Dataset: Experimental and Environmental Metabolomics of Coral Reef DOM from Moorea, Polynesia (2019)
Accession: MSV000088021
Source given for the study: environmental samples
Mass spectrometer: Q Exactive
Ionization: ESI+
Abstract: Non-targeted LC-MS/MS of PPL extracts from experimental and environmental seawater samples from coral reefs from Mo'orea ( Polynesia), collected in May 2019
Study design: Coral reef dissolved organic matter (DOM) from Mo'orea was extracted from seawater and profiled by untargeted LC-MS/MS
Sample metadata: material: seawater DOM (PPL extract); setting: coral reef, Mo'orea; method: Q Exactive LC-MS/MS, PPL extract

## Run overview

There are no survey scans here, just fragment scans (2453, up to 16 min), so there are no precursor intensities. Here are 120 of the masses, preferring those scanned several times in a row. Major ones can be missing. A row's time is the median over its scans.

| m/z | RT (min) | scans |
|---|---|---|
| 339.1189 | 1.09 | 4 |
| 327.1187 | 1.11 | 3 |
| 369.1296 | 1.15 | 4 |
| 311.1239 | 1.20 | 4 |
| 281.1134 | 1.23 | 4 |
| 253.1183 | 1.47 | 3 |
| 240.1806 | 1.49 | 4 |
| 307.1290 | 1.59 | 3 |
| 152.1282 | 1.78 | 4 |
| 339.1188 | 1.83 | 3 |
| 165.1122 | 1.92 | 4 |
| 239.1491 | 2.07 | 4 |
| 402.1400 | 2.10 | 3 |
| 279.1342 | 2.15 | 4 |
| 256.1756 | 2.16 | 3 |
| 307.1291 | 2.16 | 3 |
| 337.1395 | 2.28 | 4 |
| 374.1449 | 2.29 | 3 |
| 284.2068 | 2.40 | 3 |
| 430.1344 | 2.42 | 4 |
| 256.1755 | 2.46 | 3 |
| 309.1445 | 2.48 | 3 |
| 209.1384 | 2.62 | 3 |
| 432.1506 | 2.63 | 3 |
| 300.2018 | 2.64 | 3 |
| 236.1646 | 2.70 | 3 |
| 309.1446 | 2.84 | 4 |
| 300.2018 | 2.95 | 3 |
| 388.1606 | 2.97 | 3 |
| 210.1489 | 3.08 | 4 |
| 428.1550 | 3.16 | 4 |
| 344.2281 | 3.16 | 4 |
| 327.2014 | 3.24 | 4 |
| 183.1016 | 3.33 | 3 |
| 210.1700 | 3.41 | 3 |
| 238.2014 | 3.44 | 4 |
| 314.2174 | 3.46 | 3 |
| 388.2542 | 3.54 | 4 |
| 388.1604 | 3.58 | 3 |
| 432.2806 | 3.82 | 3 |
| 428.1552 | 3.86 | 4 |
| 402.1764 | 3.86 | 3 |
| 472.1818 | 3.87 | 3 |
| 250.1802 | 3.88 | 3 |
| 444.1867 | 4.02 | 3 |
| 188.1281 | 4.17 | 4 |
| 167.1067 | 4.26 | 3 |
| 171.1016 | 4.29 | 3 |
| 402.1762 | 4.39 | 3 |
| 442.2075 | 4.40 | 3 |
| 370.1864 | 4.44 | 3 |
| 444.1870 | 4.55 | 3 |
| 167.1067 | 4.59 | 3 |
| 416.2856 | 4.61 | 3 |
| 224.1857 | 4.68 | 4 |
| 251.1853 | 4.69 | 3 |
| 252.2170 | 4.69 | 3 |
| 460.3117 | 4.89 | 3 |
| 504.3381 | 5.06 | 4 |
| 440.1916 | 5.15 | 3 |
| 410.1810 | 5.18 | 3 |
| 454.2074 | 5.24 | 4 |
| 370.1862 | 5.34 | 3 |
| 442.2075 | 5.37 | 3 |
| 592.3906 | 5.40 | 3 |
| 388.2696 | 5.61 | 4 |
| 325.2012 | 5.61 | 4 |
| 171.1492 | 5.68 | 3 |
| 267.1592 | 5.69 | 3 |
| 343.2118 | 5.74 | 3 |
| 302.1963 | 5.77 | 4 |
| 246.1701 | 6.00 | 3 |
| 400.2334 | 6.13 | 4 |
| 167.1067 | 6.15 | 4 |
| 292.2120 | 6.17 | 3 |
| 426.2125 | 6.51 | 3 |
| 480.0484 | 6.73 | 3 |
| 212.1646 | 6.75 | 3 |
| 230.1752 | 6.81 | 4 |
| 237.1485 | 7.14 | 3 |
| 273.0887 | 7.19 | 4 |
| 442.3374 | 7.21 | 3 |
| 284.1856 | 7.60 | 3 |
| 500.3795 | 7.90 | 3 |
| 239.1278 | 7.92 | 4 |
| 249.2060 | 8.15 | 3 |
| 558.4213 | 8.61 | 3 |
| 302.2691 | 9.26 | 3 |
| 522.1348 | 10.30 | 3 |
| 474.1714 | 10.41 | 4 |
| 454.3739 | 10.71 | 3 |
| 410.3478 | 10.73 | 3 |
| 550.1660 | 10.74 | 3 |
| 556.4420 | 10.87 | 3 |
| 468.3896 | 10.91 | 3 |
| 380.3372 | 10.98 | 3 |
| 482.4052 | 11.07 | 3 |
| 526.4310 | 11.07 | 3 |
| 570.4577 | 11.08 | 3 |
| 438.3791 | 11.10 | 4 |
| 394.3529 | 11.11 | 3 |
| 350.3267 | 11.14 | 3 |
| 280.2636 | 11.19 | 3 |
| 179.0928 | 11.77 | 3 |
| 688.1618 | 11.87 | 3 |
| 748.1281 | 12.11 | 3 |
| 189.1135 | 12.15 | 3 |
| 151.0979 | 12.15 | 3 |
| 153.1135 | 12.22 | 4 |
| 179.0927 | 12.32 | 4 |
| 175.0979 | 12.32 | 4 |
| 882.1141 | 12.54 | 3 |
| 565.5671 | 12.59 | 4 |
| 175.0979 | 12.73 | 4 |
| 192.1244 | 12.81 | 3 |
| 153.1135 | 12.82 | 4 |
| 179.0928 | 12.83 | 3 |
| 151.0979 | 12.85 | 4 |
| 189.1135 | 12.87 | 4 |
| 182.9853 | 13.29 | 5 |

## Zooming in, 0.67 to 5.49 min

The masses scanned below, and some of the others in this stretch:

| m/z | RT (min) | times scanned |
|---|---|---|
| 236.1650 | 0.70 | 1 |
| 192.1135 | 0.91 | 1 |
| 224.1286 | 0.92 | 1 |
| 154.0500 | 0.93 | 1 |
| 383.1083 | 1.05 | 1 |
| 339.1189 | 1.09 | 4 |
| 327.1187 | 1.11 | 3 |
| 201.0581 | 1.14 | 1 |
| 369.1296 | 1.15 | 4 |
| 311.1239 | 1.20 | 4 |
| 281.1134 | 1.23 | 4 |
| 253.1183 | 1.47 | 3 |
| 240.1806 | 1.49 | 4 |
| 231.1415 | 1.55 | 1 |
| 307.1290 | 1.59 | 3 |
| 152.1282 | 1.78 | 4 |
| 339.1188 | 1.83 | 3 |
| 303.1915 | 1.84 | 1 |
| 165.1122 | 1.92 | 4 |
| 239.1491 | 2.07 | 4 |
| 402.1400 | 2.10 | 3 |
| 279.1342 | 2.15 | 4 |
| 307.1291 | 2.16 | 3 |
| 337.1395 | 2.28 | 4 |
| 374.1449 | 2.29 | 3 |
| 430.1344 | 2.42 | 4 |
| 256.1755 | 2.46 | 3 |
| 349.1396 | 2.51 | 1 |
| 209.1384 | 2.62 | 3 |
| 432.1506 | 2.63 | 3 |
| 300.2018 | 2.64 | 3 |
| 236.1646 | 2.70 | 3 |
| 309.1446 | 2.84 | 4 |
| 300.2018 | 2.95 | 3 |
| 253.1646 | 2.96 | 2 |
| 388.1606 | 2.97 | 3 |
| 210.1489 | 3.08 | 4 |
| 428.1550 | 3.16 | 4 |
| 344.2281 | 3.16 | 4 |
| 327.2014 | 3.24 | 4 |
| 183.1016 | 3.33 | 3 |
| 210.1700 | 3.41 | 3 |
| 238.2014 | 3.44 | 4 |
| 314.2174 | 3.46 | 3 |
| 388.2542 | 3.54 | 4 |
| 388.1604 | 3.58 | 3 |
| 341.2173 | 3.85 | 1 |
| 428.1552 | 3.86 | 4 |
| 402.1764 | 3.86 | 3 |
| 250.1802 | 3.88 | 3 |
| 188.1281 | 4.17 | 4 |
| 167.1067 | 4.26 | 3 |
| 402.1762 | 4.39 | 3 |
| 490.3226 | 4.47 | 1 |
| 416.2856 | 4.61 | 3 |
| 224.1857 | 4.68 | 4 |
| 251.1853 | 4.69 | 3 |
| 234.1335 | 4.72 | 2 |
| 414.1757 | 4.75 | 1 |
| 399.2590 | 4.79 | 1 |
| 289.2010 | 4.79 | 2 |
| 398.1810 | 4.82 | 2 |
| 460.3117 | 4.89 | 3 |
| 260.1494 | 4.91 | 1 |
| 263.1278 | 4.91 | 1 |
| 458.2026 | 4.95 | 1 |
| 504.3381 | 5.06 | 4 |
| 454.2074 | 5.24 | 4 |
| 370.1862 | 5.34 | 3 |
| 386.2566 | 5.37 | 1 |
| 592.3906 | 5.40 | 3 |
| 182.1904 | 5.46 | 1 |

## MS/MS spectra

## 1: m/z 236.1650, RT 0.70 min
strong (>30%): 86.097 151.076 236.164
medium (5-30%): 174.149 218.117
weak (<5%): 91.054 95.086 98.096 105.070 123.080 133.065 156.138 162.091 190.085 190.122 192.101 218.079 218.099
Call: C14H22NO2+; most likely C14H21NO2 as [M+H]+. No structure assigned.
Fragment ions:
  236.164 precursor
  156.138 C9H18NO+
  151.076 C9H11O2+
  133.065 C9H9O+
  91.054 C7H7+
  86.097 C5H12N+

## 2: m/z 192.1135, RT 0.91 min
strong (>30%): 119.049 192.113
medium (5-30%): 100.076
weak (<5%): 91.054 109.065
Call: C10H14N3O+; most likely C10H13N3O as [M+H]+. No structure assigned.
Fragment ions:
  192.113 precursor
  119.049 C8H7O+
  100.076 C5H10NO+

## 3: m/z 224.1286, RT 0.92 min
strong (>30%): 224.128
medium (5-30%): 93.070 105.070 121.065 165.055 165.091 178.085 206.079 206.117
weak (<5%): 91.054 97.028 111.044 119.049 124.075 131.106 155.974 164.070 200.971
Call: Ion formula probably C12H18NO3+.
Fragment ions:
  224.128 precursor
  206.117 C12H16NO2+
  165.091 C10H13O2+
  165.055 C9H9O3+
  164.070 C9H10NO2+
  131.106 C7H15O2+
  124.075 C7H10NO+
  121.065 C8H9O+
  119.049 C8H7O+
  111.044 C6H7O2+
  105.070 C8H9+
  97.028 C5H5O2+
  93.070 C7H9+
  91.054 C7H7+

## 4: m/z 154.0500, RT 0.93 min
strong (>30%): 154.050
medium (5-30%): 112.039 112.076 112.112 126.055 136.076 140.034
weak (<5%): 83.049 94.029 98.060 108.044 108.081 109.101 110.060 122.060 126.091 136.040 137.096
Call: C7H8NO3+; most likely C7H7NO3 as [M+H]+. No structure assigned.

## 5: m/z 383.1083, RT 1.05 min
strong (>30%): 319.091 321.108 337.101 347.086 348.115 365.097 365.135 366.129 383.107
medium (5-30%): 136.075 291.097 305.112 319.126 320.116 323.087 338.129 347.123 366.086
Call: Mass differences fit C2H4O2 to 323.087.

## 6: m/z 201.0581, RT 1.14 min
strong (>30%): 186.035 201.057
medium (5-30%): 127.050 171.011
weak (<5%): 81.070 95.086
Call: Ion formula probably C9H13O3S+.
Fragment ions:
  201.057 precursor
  186.035 C8H10O3S+•
  171.011 C7H7O3S+

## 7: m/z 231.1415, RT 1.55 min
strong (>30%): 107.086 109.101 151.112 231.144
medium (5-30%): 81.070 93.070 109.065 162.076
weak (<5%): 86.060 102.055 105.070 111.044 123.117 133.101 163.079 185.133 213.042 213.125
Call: Ion formula probably C12H23O2S+. The call may need more than this one scan.
Fragment ions:
  163.079 C7H15O2S+
  151.112 C10H15O+
  111.044 C6H7O2+
  109.101 C8H13+
  109.065 C7H9O+
  107.086 C8H11+
  105.070 C8H9+
  93.070 C7H9+
  81.070 C6H9+

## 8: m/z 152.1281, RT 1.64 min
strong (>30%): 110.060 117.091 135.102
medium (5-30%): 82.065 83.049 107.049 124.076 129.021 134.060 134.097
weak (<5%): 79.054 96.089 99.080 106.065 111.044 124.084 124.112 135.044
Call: C6H18NO3+; most likely C6H14O3 as [M+NH4]+. No structure assigned.

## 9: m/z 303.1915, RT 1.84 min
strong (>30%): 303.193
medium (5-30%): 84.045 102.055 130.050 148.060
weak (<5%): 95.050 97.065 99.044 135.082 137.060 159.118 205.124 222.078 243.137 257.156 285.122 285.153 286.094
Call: Ion formula probably C14H27N2O5+.
Fragment ions:
  303.193 precursor
  159.118 C12H15+
  148.060 C5H10NO4+
  137.060 C8H9O2+
  135.082 C9H11O+
  130.050 C5H8NO3+
  102.055 C4H8NO2+
  99.044 C5H7O2+
  97.065 C6H9O+
  95.050 C6H7O+
  84.045 C4H6NO+
Possible structures (probability):
  C[N+](C)(C)CCCCCC(=O)NC(CCC(=O)O)C(=O)O as [M]+ (in silico) 11%
  2-(octylcarbamoylamino)pentanedioic acid, CCCCCCCCNC(=O)NC(CCC(=O)O)C(=O)O as [M+H]+ 5%
  not listed 84%

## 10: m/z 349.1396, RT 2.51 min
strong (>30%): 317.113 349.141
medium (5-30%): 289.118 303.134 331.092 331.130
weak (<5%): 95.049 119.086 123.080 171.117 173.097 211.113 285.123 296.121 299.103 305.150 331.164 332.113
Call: C17H21N2O6+; most likely C17H20N2O6 as [M+H]+. No structure assigned.
Fragment ions:
  349.141 precursor
  332.113 C17H18NO6+
  317.113 C16H17N2O5+
  305.150 C16H21N2O4+
  303.134 C16H19N2O4+
  299.103 C16H15N2O4+
  289.118 C15H17N2O4+
  285.123 C16H17N2O3+
  211.113 C15H15O+
  173.097 C12H13O+
  171.117 C13H15+
  123.080 C8H11O+
  119.086 C9H11+
  95.049 C6H7O+

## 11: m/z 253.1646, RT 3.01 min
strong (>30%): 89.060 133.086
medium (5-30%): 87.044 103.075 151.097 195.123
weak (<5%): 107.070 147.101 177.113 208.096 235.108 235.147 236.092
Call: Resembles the [M+H]+ spectrum of Tetraethyleneglycol monobutyl ether (CCCCOCCOCCOCCOCCO, m/z 251.1853); the precursor differs by +O -CH2. 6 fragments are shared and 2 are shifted. Ion C11H25O6+, neutral C11H24O6. The formula is firmer than the structure.
Fragment ions:
  195.123 C8H19O5+
  177.113 C8H17O4+
  151.097 C6H15O4+
  147.101 C7H15O3+
  133.086 C6H13O3+
  107.070 C4H11O3+
  103.075 C5H11O2+
  89.060 C4H9O2+
  87.044 C4H7O2+

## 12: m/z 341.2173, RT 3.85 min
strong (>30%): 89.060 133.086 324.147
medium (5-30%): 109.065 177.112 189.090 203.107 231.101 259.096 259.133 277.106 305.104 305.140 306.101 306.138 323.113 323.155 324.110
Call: C15H33O8+; most likely C15H32O8 as [M+H]+. No structure assigned. Much of the strong signal is not assigned to this ion.

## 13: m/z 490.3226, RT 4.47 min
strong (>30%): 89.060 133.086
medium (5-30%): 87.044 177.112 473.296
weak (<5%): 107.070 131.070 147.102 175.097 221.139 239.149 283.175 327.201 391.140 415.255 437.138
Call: Likely COCCOCCOCCOCCOCCOCCOCCOCCOCCOCCO (C21H44O11, [M+NH4]+).
Fragment ions:
  473.296 C21H45O11+
  177.112 C8H17O4+
  133.086 C6H13O3+
  89.060 C4H9O2+
  87.044 C4H7O2+
Possible structures for C21H44O11 [M+NH4]+ (probability):
  COCCOCCOCCOCCOCCOCCOCCOCCOCCOCCO 72%
  not listed 28%

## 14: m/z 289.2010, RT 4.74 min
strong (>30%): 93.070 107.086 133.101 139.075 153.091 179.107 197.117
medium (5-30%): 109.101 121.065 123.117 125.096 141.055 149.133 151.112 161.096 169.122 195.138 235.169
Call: Ion formula C15H29O5+; adduct and structure open.
Fragment ions:
  235.169 C15H23O2+
  195.138 C12H19O2+
  169.122 C10H17O2+
  153.091 C9H13O2+
  151.112 C10H15O+
  149.133 C11H17+
  141.055 C7H9O3+
  139.075 C8H11O2+
  133.101 C10H13+
  125.096 C8H13O+
  123.117 C9H15+
  121.065 C8H9O+
  109.101 C8H13+
  107.086 C8H11+
  93.070 C7H9+

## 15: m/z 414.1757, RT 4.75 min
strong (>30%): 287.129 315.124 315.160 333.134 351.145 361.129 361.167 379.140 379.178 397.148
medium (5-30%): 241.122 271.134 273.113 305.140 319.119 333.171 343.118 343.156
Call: C19H28NO9+; most likely C19H24O9 as [M+NH4]+. No structure assigned.
Fragment ions:
  379.140 C19H23O8+
  361.129 C19H21O7+
  343.118 C19H19O6+
  333.134 C18H21O6+
  315.124 C18H19O5+
  287.129 C17H19O4+
  271.134 C17H19O3+
  241.122 C16H17O2+

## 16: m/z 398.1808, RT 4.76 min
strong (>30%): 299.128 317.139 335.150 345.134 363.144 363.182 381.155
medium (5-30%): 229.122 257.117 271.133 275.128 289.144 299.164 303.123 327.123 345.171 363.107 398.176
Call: C19H28NO8+; most likely C19H24O8 as [M+NH4]+. No structure assigned.
Fragment ions:
  381.155 C19H25O8+
  363.144 C19H23O7+
  345.134 C19H21O6+
  335.150 C18H23O6+
  327.123 C19H19O5+
  317.139 C18H21O5+
  303.123 C17H19O5+
  299.128 C18H19O4+
  289.144 C17H21O4+
  275.128 C16H19O4+
  271.133 C17H19O3+
  257.117 C16H17O3+
  229.122 C15H17O2+

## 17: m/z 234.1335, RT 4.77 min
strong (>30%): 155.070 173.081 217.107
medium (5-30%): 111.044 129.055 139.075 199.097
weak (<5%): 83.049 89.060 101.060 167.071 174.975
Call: Ion formula C10H20NO5+; adduct and structure open.
Fragment ions:
  217.107 C10H17O5+
  199.097 C10H15O4+
  173.081 C8H13O4+
  167.071 C9H11O3+
  155.070 C8H11O3+
  139.075 C8H11O2+
  129.055 C6H9O3+
  111.044 C6H7O2+
  101.060 C5H9O2+

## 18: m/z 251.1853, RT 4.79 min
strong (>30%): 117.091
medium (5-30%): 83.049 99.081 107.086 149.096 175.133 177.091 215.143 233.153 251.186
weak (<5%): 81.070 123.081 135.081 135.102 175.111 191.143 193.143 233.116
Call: C12H27O5+; most likely C12H26O5 as [M+H]+. No structure assigned.
Fragment ions:
  251.186 precursor
  193.143 C9H21O4+
  175.133 C9H19O3+
  149.096 C10H13O+
  135.102 C6H15O3+
  123.081 C8H11O+
  117.091 C6H13O2+
  107.086 C8H11+
  99.081 C6H11O+
  83.049 C5H7O+

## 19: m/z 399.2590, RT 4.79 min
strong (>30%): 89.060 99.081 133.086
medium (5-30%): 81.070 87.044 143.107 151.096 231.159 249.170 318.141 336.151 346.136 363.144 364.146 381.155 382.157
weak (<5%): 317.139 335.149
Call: C18H39O9+; most likely C18H38O9 as [M+H]+. No structure assigned.
Fragment ions:
  249.170 C12H25O5+
  151.096 C6H15O4+
  143.107 C8H15O2+
  133.086 C6H13O3+
  99.081 C6H11O+
  89.060 C4H9O2+
  87.044 C4H7O2+
  81.070 C6H9+

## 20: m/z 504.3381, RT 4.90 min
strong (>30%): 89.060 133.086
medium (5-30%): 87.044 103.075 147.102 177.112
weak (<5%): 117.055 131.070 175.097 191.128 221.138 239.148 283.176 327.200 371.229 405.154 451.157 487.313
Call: [M+NH4]+ of C22H46O11; a weak lead is OCCOCCOCCOCCOCCCCOCCOCCOCCOCCOCCO or something close to it.
Fragment ions:
  487.313 C22H47O11+
  177.112 C8H17O4+
  147.102 C7H15O3+
  133.086 C6H13O3+
  131.070 C6H11O3+
  103.075 C5H11O2+
  89.060 C4H9O2+
  87.044 C4H7O2+

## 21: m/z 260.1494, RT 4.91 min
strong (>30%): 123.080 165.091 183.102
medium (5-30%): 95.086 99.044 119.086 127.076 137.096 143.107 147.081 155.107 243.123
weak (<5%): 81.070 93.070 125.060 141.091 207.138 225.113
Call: Ion formula C12H22NO5+; adduct and structure open.
Fragment ions:
  243.123 C12H19O5+
  183.102 C10H15O3+
  165.091 C10H13O2+
  155.107 C9H15O2+
  147.081 C10H11O+
  143.107 C8H15O2+
  137.096 C9H13O+
  127.076 C7H11O2+
  125.060 C7H9O2+
  123.080 C8H11O+
  119.086 C9H11+
  99.044 C5H7O2+
  95.086 C7H11+
  81.070 C6H9+

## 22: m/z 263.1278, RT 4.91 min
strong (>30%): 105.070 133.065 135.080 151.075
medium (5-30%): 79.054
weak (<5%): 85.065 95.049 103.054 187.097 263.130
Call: Ion formula C15H19O4+; adduct and structure open.
Fragment ions:
  263.130 precursor
  151.075 C9H11O2+
  135.080 C9H11O+
  133.065 C9H9O+
  105.070 C8H9+
  103.054 C8H7+
  79.054 C6H7+

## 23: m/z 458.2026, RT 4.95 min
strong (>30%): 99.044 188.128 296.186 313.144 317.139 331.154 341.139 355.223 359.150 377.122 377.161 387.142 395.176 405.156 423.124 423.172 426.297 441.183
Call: Ion formula C21H32NO10+; adduct and structure open.
Fragment ions:
  377.161 C20H25O7+
  359.150 C20H23O6+
  341.139 C20H21O5+
  331.154 C19H23O5+
  317.139 C18H21O5+
  313.144 C19H21O4+
  296.186 C16H26NO4+
  188.128 C9H18NO3+
  99.044 C5H7O2+

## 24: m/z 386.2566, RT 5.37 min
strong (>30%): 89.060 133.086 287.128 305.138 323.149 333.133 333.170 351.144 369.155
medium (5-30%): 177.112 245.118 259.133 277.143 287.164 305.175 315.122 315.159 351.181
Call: Small ions: 133.086 C6H13O3+, 89.060 C4H9O2+. Commonly read as 133.086 (polyethylene glycol unit), 89.060 (polyethylene glycol unit), though other structures fit.

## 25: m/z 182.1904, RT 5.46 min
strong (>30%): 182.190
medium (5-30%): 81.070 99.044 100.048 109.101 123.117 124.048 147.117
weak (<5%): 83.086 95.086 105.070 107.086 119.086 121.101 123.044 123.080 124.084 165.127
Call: Ion formula probably C12H24N+.

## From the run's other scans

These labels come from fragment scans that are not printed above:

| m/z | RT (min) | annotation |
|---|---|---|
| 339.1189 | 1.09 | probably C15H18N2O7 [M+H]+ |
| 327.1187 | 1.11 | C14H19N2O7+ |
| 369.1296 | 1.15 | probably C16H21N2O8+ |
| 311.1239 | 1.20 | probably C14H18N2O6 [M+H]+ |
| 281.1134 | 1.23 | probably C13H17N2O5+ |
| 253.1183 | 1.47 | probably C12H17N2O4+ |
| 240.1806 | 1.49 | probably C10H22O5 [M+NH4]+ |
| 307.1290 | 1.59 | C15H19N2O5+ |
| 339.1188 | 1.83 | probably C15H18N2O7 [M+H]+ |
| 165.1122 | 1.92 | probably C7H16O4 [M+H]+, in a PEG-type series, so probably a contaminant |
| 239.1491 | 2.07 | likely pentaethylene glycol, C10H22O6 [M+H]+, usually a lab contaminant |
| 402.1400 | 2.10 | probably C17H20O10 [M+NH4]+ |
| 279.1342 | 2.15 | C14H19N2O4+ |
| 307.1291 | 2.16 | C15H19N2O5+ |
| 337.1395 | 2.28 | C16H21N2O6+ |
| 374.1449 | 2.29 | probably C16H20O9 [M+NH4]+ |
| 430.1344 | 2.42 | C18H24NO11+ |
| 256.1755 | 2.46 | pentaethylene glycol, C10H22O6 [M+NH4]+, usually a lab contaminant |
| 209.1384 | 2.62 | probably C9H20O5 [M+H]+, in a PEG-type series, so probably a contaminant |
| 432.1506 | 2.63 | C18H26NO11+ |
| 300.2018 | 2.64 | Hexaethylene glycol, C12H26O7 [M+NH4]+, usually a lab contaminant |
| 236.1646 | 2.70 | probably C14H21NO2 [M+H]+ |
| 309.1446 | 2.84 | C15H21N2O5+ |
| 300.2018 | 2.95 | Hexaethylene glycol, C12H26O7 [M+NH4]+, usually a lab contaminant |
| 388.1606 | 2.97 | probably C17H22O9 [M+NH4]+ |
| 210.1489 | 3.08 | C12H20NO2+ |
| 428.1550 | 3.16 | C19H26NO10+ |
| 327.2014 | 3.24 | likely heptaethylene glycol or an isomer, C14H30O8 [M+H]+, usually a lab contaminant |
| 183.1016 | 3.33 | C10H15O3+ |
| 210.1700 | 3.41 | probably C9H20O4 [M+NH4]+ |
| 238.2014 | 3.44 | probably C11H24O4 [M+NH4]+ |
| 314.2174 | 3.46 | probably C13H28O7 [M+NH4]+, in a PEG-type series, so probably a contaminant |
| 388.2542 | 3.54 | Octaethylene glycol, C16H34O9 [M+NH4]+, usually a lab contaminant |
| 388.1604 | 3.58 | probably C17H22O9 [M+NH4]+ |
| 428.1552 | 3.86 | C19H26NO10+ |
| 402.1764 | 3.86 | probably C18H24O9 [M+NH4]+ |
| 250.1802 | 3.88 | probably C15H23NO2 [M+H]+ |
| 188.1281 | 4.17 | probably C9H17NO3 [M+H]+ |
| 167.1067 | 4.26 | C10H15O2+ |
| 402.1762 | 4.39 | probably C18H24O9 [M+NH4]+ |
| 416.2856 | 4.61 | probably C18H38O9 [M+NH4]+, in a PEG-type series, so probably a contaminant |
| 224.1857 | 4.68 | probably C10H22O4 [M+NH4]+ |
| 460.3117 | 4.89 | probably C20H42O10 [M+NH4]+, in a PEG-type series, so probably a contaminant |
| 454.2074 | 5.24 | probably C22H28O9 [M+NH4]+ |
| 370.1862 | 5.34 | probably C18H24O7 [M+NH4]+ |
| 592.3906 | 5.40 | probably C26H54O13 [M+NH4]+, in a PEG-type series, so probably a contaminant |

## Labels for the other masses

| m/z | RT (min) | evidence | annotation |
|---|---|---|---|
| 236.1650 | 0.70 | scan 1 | probably C14H21NO2 [M+H]+ |
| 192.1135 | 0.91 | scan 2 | probably C10H13N3O [M+H]+ |
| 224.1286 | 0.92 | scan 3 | tentatively C12H18NO3+ |
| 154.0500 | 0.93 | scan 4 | probably C7H7NO3 [M+H]+ |
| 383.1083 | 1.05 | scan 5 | not assigned |
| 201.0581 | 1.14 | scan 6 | tentatively C9H13O3S+ |
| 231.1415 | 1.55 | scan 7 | tentatively C12H23O2S+ |
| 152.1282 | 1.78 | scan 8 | probably C6H14O3 [M+NH4]+ |
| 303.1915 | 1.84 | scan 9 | tentatively C14H27N2O5+ |
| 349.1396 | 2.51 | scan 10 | probably C17H20N2O6 [M+H]+ |
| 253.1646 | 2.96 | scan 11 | probably C11H24O6 [M+H]+, in a PEG-type series, so probably a contaminant |
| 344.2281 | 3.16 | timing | probably [M+NH4]+ of the molecule that gives 327.2014 (likely heptaethylene glycol or an isomer), usually a lab contaminant |
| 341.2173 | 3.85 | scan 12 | probably C15H32O8 [M+H]+ (the spectrum may be mixed), in a PEG-type series, so probably a contaminant |
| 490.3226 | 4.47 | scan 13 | likely COCCOCCOCCOCCOCCOCCOCCOCCOCCOCCO, C21H44O11 [M+NH4]+, usually a lab contaminant |
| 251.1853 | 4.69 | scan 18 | probably C12H26O5 [M+H]+ |
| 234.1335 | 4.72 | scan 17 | C10H20NO5+ |
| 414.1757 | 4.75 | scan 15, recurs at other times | probably C19H24O9 [M+NH4]+ (perhaps background, or a peak's tail) |
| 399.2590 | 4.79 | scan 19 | probably C18H38O9 [M+H]+, in a PEG-type series, so probably a contaminant |
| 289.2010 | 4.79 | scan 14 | C15H29O5+ |
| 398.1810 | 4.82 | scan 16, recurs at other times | probably C19H24O8 [M+NH4]+ (perhaps background, or a peak's tail) |
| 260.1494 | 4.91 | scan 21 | C12H22NO5+ |
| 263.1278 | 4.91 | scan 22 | C15H19O4+ |
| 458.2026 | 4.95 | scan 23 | C21H32NO10+ |
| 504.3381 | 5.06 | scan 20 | tentatively OCCOCCOCCOCCOCCCCOCCOCCOCCOCCOCCO or an isomer, C22H46O11 [M+NH4]+, usually a lab contaminant |
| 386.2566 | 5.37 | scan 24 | not assigned |
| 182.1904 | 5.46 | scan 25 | tentatively C12H24N+ |

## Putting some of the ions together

- At 3.24 min, 2 masses probably come from one molecule, likely heptaethylene glycol or an isomer (C14H30O8), usually a lab contaminant: 327.2014 [M+H]+ and 344.2281 [M+NH4]+.